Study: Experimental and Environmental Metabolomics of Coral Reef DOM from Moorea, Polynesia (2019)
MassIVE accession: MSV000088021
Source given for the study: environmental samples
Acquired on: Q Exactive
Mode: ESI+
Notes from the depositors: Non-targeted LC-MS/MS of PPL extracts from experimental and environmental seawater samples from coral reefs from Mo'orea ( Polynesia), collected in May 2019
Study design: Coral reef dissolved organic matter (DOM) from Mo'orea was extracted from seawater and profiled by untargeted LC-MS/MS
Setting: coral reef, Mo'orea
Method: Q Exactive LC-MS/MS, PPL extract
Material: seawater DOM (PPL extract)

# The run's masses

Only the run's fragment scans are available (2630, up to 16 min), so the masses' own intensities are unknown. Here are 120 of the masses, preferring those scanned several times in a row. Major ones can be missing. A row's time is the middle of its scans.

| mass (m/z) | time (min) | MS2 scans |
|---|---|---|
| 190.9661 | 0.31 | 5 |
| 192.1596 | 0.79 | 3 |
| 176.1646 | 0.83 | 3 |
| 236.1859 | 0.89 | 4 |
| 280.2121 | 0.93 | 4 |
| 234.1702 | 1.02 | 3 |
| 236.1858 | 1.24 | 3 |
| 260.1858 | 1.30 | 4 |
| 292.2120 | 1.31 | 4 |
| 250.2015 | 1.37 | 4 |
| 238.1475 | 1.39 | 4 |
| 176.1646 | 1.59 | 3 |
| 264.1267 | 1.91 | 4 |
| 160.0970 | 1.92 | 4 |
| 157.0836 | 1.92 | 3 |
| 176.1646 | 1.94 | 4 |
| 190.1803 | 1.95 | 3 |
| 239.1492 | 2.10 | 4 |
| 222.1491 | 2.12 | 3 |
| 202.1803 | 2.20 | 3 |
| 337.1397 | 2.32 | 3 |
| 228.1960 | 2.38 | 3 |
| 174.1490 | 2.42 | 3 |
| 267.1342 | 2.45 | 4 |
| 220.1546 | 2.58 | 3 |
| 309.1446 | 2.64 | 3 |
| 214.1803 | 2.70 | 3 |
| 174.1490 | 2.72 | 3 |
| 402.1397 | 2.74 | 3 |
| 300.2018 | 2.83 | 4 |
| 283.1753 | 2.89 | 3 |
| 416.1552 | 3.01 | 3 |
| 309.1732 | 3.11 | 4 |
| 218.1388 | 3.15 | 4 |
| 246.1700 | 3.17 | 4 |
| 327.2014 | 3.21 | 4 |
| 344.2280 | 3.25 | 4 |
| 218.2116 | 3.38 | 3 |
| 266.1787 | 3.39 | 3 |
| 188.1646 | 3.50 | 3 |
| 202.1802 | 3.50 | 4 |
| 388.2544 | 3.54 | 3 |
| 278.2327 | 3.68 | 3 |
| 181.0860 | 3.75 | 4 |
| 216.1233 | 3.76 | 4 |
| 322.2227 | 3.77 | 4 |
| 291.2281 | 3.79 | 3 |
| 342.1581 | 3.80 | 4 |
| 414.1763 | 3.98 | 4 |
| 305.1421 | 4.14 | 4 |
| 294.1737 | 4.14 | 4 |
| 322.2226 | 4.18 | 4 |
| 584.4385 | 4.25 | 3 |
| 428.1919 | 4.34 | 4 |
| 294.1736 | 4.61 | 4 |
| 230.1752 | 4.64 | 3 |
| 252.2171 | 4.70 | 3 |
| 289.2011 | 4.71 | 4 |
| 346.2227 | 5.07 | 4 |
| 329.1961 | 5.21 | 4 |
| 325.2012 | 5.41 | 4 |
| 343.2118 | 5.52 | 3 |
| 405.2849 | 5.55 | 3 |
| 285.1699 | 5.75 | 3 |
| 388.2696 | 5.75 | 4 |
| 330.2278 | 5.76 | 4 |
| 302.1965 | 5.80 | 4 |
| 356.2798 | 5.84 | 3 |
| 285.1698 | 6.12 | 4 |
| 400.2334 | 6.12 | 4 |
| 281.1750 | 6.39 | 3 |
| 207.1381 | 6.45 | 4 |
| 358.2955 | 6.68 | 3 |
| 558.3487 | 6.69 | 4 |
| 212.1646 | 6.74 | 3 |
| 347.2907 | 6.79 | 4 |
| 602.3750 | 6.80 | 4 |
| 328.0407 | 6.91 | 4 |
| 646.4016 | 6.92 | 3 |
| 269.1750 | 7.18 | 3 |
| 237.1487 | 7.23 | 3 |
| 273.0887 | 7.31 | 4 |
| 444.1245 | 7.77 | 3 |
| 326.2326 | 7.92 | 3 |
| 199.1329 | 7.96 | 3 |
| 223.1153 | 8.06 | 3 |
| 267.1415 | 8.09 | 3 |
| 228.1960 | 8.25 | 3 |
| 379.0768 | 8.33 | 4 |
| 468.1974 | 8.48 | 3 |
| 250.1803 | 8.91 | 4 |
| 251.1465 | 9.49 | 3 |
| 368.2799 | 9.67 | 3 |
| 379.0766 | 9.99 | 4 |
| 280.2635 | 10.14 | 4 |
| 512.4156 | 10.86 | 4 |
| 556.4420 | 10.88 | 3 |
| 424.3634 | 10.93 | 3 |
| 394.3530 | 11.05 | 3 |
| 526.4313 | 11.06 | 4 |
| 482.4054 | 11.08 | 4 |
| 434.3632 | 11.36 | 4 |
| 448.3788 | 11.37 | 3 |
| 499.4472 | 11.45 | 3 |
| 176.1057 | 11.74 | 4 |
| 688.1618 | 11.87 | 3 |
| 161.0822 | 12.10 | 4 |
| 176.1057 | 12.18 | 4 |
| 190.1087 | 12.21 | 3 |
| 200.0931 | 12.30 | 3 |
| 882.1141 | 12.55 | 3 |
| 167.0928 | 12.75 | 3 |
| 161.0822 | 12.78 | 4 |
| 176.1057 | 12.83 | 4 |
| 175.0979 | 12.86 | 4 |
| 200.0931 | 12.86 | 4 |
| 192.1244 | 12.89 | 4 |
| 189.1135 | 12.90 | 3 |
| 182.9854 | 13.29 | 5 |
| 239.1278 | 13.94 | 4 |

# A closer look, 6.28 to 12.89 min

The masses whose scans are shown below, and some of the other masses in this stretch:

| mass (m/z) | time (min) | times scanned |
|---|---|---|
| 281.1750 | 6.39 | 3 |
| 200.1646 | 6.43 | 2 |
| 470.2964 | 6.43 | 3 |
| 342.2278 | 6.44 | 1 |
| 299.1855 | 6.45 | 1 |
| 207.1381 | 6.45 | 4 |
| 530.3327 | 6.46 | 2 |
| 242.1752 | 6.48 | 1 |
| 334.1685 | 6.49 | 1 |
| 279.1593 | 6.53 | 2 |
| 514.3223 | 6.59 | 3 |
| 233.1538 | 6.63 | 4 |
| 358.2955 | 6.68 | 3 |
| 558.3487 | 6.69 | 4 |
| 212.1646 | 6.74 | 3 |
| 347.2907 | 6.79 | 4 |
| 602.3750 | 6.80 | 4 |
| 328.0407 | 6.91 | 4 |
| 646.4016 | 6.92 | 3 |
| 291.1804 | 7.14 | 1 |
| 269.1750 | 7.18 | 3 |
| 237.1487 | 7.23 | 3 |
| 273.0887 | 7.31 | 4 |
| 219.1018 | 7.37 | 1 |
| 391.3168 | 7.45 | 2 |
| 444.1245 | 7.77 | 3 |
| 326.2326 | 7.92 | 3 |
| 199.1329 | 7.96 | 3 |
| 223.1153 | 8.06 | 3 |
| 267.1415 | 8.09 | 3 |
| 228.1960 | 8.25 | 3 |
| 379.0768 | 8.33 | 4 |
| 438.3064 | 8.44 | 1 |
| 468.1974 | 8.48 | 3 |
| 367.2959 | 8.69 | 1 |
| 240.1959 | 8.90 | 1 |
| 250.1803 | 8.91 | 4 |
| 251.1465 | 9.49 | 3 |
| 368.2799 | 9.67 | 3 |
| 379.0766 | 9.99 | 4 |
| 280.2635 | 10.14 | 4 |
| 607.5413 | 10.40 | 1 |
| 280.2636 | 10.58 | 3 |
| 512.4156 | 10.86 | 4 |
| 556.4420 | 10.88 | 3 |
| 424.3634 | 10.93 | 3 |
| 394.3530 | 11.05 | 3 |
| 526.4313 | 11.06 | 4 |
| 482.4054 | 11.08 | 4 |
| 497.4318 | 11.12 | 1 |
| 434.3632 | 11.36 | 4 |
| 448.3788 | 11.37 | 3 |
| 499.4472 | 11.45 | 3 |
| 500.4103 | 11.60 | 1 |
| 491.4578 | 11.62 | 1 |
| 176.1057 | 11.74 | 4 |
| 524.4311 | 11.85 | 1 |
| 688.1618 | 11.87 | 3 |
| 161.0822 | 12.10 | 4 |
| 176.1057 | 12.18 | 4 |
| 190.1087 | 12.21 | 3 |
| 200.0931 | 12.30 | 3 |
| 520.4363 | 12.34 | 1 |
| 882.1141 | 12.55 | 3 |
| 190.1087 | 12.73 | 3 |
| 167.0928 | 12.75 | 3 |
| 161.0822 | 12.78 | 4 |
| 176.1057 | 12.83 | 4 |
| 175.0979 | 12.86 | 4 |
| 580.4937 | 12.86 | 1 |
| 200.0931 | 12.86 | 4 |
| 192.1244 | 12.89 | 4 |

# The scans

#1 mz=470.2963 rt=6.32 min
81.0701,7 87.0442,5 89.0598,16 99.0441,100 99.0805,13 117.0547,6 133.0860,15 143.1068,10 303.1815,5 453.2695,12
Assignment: Ion C21H44NO10+, likely [M+NH4]+ of C21H40O10; structure open.
Annotated peaks: m/z 453.2695 C21H41O10+ | m/z 143.1068 C8H15O2+ | m/z 133.0860 C6H13O3+ | m/z 117.0547 C5H9O3+ | m/z 99.0805 C6H11O+ | m/z 99.0441 C5H7O2+ | m/z 89.0598 C4H9O2+ | m/z 87.0442 C4H7O2+ | m/z 81.0701 C6H9+

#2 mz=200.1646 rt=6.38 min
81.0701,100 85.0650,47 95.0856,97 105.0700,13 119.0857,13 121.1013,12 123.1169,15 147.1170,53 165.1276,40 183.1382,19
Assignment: Composition C11H22NO2+; not identified further.
Annotated peaks: m/z 183.1382 C11H19O2+ | m/z 165.1276 C11H17O+ | m/z 147.1170 C11H15+ | m/z 123.1169 C9H15+ | m/z 121.1013 C9H13+ | m/z 119.0857 C9H11+ | m/z 105.0700 C8H9+ | m/z 95.0856 C7H11+ | m/z 85.0650 C5H9O+ | m/z 81.0701 C6H9+

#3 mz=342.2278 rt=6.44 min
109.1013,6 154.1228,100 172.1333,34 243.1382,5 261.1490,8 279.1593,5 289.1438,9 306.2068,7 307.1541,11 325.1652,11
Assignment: Ion C18H32NO5+, likely [M+H]+ of C18H31NO5; structure open.
Annotated peaks: m/z 306.2068 C18H28NO3+ | m/z 279.1593 C16H23O4+ | m/z 261.1490 C16H21O3+ | m/z 243.1382 C16H19O2+ | m/z 172.1333 C9H18NO2+ | m/z 154.1228 C9H16NO+ | m/z 109.1013 C8H13+

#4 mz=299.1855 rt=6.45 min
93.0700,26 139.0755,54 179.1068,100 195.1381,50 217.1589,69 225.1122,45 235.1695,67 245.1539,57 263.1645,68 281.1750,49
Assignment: Composition C16H27O5+; not identified further.
Annotated peaks: m/z 281.1750 C16H25O4+ | m/z 263.1645 C16H23O3+ | m/z 245.1539 C16H21O2+ | m/z 235.1695 C15H23O2+ | m/z 225.1122 C12H17O4+ | m/z 217.1589 C15H21O+ | m/z 195.1381 C12H19O2+ | m/z 179.1068 C11H15O2+ | m/z 139.0755 C8H11O2+ | m/z 93.0700 C7H9+

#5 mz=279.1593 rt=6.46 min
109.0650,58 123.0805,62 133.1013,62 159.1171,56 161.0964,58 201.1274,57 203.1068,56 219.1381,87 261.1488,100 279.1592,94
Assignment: Composition C16H23O4+; not identified further.
Annotated peaks: m/z 279.1592 C16H23O4+ (precursor) | m/z 261.1488 C16H21O3+ | m/z 219.1381 C14H19O2+ | m/z 203.1068 C13H15O2+ | m/z 201.1274 C14H17O+ | m/z 161.0964 C11H13O+ | m/z 159.1171 C12H15+ | m/z 133.1013 C10H13+ | m/z 123.0805 C8H11O+ | m/z 109.0650 C7H9O+

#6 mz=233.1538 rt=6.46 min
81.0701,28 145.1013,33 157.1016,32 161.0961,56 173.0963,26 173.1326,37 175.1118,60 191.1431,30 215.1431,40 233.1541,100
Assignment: Composition C15H21O2+; not identified further.
Annotated peaks: m/z 233.1541 C15H21O2+ (precursor) | m/z 215.1431 C15H19O+ | m/z 191.1431 C13H19O+ | m/z 175.1118 C12H15O+ | m/z 173.1326 C13H17+ | m/z 173.0963 C12H13O+ | m/z 161.0961 C11H13O+ | m/z 157.1016 C12H13+ | m/z 145.1013 C11H13+ | m/z 81.0701 C6H9+

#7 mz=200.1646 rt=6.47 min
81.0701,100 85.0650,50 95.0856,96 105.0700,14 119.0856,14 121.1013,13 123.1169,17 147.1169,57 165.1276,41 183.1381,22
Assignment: Composition C11H22NO2+; not identified further.
Annotated peaks: m/z 183.1381 C11H19O2+ | m/z 165.1276 C11H17O+ | m/z 147.1169 C11H15+ | m/z 123.1169 C9H15+ | m/z 121.1013 C9H13+ | m/z 119.0856 C9H11+ | m/z 105.0700 C8H9+ | m/z 95.0856 C7H11+ | m/z 85.0650 C5H9O+ | m/z 81.0701 C6H9+

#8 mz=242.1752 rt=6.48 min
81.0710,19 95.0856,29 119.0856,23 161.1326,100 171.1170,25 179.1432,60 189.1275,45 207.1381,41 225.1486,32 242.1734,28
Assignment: Composition C13H24NO3+; not identified further.
Annotated peaks: m/z 242.1734 C13H24NO3+ (precursor) | m/z 225.1486 C13H21O3+ | m/z 207.1381 C13H19O2+ | m/z 189.1275 C13H17O+ | m/z 179.1432 C12H19O+ | m/z 171.1170 C13H15+ | m/z 161.1326 C12H17+ | m/z 119.0856 C9H11+ | m/z 95.0856 C7H11+

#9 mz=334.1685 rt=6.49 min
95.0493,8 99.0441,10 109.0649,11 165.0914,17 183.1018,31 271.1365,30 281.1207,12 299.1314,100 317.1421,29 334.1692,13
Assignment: Ion C15H28NO5S+, likely [M+NH4]+ of C15H24O5S; structure open.
Annotated peaks: m/z 334.1692 C15H28NO5S+ (precursor) | m/z 317.1421 C15H25O5S+ | m/z 299.1314 C15H23O4S+ | m/z 281.1207 C15H21O3S+ | m/z 271.1365 C14H23O3S+ | m/z 183.1018 C10H15O3+ | m/z 165.0914 C10H13O2+ | m/z 109.0649 C7H9O+ | m/z 99.0441 C5H7O2+ | m/z 95.0493 C6H7O+

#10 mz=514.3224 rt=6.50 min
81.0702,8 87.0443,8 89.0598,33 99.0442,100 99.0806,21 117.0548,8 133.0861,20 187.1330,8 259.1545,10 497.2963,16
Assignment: Ion C23H48NO11+, likely [M+NH4]+ of C23H44O11; structure open.
Annotated peaks: m/z 497.2963 C23H45O11+ | m/z 259.1545 C13H23O5+ | m/z 187.1330 C10H19O3+ | m/z 133.0861 C6H13O3+ | m/z 117.0548 C5H9O3+ | m/z 99.0806 C6H11O+ | m/z 99.0442 C5H7O2+ | m/z 89.0598 C4H9O2+ | m/z 87.0443 C4H7O2+ | m/z 81.0702 C6H9+

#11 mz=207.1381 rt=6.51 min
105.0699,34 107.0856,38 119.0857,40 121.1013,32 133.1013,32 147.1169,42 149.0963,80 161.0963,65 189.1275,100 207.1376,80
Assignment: Composition C13H19O2+; not identified further.
Annotated peaks: m/z 207.1376 C13H19O2+ (precursor) | m/z 189.1275 C13H17O+ | m/z 161.0963 C11H13O+ | m/z 149.0963 C10H13O+ | m/z 147.1169 C11H15+ | m/z 133.1013 C10H13+ | m/z 121.1013 C9H13+ | m/z 119.0857 C9H11+ | m/z 107.0856 C8H11+ | m/z 105.0699 C8H9+

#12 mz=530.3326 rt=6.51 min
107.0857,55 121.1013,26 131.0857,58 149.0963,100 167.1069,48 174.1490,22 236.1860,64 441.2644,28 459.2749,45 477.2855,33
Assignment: Composition C27H48NO9+; not identified further.
Annotated peaks: m/z 477.2855 C27H41O7+ | m/z 459.2749 C27H39O6+ | m/z 441.2644 C27H37O5+ | m/z 236.1860 C11H26NO4+ | m/z 174.1490 C9H20NO2+ | m/z 167.1069 C10H15O2+ | m/z 149.0963 C10H13O+ | m/z 131.0857 C10H11+ | m/z 121.1013 C9H13+ | m/z 107.0857 C8H11+

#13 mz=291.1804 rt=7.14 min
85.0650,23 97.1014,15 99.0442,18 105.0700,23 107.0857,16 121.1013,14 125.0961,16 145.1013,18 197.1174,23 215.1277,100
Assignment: Ion C14H27O6+, likely [M+H]+ of C14H26O6; structure open. A better scan would help confirm this.
Annotated peaks: m/z 215.1277 C11H19O4+ | m/z 197.1174 C11H17O3+ | m/z 145.1013 C11H13+ | m/z 125.0961 C8H13O+ | m/z 121.1013 C9H13+ | m/z 107.0857 C8H11+ | m/z 105.0700 C8H9+ | m/z 99.0442 C5H7O2+ | m/z 97.1014 C7H13+ | m/z 85.0650 C5H9O+

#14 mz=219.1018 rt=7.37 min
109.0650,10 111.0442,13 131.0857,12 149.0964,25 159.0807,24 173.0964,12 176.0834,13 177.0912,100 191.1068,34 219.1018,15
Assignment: Composition C13H15O3+; not identified further.
Annotated peaks: m/z 219.1018 C13H15O3+ (precursor) | m/z 191.1068 C12H15O2+ | m/z 177.0912 C11H13O2+ | m/z 176.0834 C11H12O2+• | m/z 173.0964 C12H13O+ | m/z 159.0807 C11H11O+ | m/z 149.0964 C10H13O+ | m/z 131.0857 C10H11+ | m/z 111.0442 C6H7O2+ | m/z 109.0650 C7H9O+

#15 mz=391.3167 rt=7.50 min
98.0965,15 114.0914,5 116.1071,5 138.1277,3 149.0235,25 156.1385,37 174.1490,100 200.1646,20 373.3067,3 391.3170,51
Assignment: Ion C20H43N2O5+, likely [M+H]+ of C20H42N2O5; structure open.
Annotated peaks: m/z 391.3170 C20H43N2O5+ (precursor) | m/z 200.1646 C11H22NO2+ | m/z 174.1490 C9H20NO2+ | m/z 156.1385 C9H18NO+ | m/z 116.1071 C6H14NO+ | m/z 114.0914 C6H12NO+ | m/z 98.0965 C6H12N+

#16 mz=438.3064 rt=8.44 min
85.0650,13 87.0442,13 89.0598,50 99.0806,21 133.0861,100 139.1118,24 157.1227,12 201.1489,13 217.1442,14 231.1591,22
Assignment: Ion C21H44NO8+, likely [M+NH4]+ of C21H40O8; structure open.
Annotated peaks: m/z 231.1591 C12H23O4+ | m/z 217.1442 C11H21O4+ | m/z 201.1489 C11H21O3+ | m/z 157.1227 C9H17O2+ | m/z 139.1118 C9H15O+ | m/z 133.0861 C6H13O3+ | m/z 99.0806 C6H11O+ | m/z 89.0598 C4H9O2+ | m/z 87.0442 C4H7O2+ | m/z 85.0650 C5H9O+

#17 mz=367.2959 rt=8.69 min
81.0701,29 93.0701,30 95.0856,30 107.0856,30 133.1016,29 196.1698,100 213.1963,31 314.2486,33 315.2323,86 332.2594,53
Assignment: Formula only (level 4): C21H38N2O3, [M+H]+.
Annotated peaks: m/z 332.2594 C21H34NO2+ | m/z 314.2486 C21H32NO+ | m/z 213.1963 C12H25N2O+ | m/z 196.1698 C12H22NO+ | m/z 133.1016 C10H13+ | m/z 107.0856 C8H11+ | m/z 95.0856 C7H11+ | m/z 93.0701 C7H9+ | m/z 81.0701 C6H9+

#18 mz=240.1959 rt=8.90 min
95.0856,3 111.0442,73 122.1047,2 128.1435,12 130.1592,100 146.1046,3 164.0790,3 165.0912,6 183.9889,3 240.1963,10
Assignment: Ion C14H26NO2+, likely [M+H]+ of C14H25NO2; structure open.
Structure candidates for C14H25NO2 [M+H]+, most likely first: [5-[(octylamino)methyl]furan-2-yl]methanol, CCCCCCCCNCc1ccc(CO)o1 (45%) | [5-[(dibutylamino)methyl]furan-2-yl]methanol, CCCCN(CCCC)Cc1ccc(CO)o1 (24%) | [5-[[bis(2-methylpropyl)amino]methyl]furan-2-yl]methanol, CC(C)CN(Cc1ccc(CO)o1)CC(C)C (4%) | none of these (27%)
Annotated peaks: m/z 240.1963 C14H26NO2+ (precursor) | m/z 130.1592 C8H20N+ | m/z 128.1435 C8H18N+ | m/z 111.0442 C6H7O2+

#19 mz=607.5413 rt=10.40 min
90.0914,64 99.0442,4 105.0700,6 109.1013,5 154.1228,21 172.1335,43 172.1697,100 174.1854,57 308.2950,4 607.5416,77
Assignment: Formula candidates: C37H71N2O4+, score 0.80. Assuming C37H71N2O4+: fragments: 308.2950 C20H38NO+, 174.1854 C10H24NO+, 172.1697 C10H22NO+, 172.1335 C9H18NO2+, 154.1228 C9H16NO+, 109.1013 C8H13+, 105.0700 C8H9+, 99.0442 C5H7O2+, 90.0914 C4H12NO+.

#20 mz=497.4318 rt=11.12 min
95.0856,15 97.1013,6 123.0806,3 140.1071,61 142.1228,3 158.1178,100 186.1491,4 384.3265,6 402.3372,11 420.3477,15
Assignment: Precursor ion composition C29H57N2O4+; no structure assigned.
Annotated peaks: m/z 420.3477 C26H46NO3+ | m/z 402.3372 C26H44NO2+ | m/z 384.3265 C26H42NO+ | m/z 186.1491 C10H20NO2+ | m/z 158.1178 C8H16NO2+ | m/z 140.1071 C8H14NO+ | m/z 97.1013 C7H13+ | m/z 95.0856 C7H11+

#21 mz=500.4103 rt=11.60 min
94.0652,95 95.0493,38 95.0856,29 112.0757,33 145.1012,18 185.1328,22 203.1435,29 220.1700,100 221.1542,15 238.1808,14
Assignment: Composition C32H54NO3+; not identified further.
Annotated peaks: m/z 238.1808 C14H24NO2+ | m/z 221.1542 C14H21O2+ | m/z 220.1700 C14H22NO+ | m/z 203.1435 C14H19O+ | m/z 185.1328 C14H17+ | m/z 145.1012 C11H13+ | m/z 112.0757 C6H10NO+ | m/z 95.0856 C7H11+ | m/z 95.0493 C6H7O+ | m/z 94.0652 C6H8N+

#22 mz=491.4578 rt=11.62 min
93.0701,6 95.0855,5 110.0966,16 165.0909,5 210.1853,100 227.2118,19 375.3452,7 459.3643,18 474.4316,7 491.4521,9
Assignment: Ion C31H59N2O2+, likely [M+H]+ of C31H58N2O2; structure open.
Annotated peaks: m/z 491.4521 C31H59N2O2+ (precursor) | m/z 474.4316 C31H56NO2+ | m/z 227.2118 C13H27N2O+ | m/z 210.1853 C13H24NO+ | m/z 165.0909 C10H13O2+ | m/z 110.0966 C7H12N+ | m/z 95.0855 C7H11+ | m/z 93.0701 C7H9+

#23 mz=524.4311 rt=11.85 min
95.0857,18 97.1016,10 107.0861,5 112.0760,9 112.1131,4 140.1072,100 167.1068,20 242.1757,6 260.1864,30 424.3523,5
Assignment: Composition C31H58NO5+; not identified further.
Annotated peaks: m/z 260.1864 C13H26NO4+ | m/z 242.1757 C13H24NO3+ | m/z 167.1068 C10H15O2+ | m/z 140.1072 C8H14NO+ | m/z 112.1131 C7H14N+ | m/z 112.0760 C6H10NO+ | m/z 107.0861 C8H11+ | m/z 97.1016 C7H13+ | m/z 95.0857 C7H11+

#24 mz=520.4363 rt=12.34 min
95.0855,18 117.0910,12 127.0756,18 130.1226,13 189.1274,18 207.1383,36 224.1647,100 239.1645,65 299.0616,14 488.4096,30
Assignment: Ion C32H58NO4+, likely [M+H]+ of C32H57NO4; structure open.
Annotated peaks: m/z 488.4096 C31H54NO3+ | m/z 239.1645 C14H23O3+ | m/z 224.1647 C13H22NO2+ | m/z 207.1383 C13H19O2+ | m/z 189.1274 C13H17O+ | m/z 130.1226 C7H16NO+ | m/z 127.0756 C7H11O2+ | m/z 117.0910 C6H13O2+ | m/z 95.0855 C7H11+

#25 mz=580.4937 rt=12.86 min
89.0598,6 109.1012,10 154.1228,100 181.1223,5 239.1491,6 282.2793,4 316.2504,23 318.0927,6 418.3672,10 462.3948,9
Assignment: Ion C35H66NO5+, likely [M+H]+ of C35H65NO5; structure open.
Structure candidates for C35H65NO5 [M+H]+, most likely first: CCCCCCCCC=CCCCCCCCC(=O)NCC1(CC(=O)OCCOCCOCCCC)CCCCC1 (in silico) (17%) | none of these (83%)
Annotated peaks: m/z 462.3948 C29H52NO3+ | m/z 418.3672 C27H48NO2+ | m/z 181.1223 C11H17O2+ | m/z 154.1228 C9H16NO+ | m/z 109.1012 C8H13+

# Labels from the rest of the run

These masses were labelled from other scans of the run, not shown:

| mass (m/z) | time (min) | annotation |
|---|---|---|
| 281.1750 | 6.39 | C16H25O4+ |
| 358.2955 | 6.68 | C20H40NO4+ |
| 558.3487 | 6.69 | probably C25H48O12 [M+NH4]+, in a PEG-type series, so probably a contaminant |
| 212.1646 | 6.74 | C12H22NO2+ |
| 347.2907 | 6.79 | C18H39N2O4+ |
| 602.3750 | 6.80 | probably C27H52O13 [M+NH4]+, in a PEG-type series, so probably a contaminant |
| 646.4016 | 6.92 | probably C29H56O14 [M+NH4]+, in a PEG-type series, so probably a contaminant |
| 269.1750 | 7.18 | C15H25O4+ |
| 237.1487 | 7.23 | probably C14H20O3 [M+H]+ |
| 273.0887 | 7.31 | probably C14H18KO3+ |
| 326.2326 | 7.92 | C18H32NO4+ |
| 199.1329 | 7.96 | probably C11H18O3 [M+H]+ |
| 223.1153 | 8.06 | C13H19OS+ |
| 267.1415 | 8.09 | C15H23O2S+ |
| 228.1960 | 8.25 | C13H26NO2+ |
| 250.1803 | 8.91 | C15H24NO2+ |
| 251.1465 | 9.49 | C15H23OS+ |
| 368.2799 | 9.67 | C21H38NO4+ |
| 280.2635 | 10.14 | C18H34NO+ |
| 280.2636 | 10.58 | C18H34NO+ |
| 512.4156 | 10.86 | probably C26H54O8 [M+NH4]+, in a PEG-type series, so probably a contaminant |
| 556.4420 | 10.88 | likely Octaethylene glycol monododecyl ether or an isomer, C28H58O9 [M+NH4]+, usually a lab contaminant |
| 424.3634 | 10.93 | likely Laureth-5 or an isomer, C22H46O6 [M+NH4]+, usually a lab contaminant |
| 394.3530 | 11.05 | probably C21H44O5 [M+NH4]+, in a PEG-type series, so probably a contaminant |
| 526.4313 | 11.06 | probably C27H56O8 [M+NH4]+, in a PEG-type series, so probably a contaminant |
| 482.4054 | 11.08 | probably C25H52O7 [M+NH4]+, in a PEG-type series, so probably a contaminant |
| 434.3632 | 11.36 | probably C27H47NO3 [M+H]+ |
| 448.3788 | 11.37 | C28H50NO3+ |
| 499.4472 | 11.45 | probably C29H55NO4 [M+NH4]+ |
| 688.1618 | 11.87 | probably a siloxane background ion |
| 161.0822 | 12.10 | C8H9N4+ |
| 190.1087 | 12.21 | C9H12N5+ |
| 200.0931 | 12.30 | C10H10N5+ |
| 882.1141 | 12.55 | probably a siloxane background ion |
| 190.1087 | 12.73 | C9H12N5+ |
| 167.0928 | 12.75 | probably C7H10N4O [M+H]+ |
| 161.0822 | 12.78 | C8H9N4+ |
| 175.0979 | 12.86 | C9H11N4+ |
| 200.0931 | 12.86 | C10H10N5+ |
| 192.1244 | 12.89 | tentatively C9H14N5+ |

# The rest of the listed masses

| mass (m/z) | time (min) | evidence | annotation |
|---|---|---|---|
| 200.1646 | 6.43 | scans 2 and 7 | C11H22NO2+ |
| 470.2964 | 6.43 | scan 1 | probably C21H40O10 [M+NH4]+, in a PEG-type series, so probably a contaminant |
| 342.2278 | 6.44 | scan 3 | probably C18H31NO5 [M+H]+ |
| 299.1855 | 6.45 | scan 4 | C16H27O5+ |
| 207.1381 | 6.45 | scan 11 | C13H19O2+ |
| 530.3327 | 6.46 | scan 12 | C27H48NO9+ |
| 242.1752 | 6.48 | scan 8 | C13H24NO3+ |
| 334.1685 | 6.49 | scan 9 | probably C15H24O5S [M+NH4]+ |
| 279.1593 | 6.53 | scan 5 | C16H23O4+ |
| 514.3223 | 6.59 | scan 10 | probably C23H44O11 [M+NH4]+, in a PEG-type series, so probably a contaminant |
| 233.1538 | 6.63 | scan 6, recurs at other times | C15H21O2+ (perhaps background, or a peak's tail) |
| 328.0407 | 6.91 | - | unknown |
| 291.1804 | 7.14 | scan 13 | probably C14H26O6 [M+H]+ |
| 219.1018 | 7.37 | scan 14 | C13H15O3+ |
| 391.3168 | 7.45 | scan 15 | probably C20H42N2O5 [M+H]+ |
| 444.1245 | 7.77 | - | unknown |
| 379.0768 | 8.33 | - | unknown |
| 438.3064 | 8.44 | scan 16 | probably C21H40O8 [M+NH4]+ |
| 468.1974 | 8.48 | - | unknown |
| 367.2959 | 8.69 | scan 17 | probably C21H38N2O3 [M+H]+ |
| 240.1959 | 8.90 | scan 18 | probably C14H25NO2 [M+H]+ |
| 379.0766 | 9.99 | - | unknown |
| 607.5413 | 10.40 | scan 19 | unknown |
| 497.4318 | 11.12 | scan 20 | C29H57N2O4+ |
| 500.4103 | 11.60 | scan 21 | C32H54NO3+ |
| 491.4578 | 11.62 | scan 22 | probably C31H58N2O2 [M+H]+ |
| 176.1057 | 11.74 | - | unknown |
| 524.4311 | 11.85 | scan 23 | C31H58NO5+ |
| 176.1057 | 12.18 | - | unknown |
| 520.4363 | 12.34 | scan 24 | probably C32H57NO4 [M+H]+ |
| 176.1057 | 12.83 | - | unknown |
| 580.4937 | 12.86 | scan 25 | probably C35H65NO5 [M+H]+ |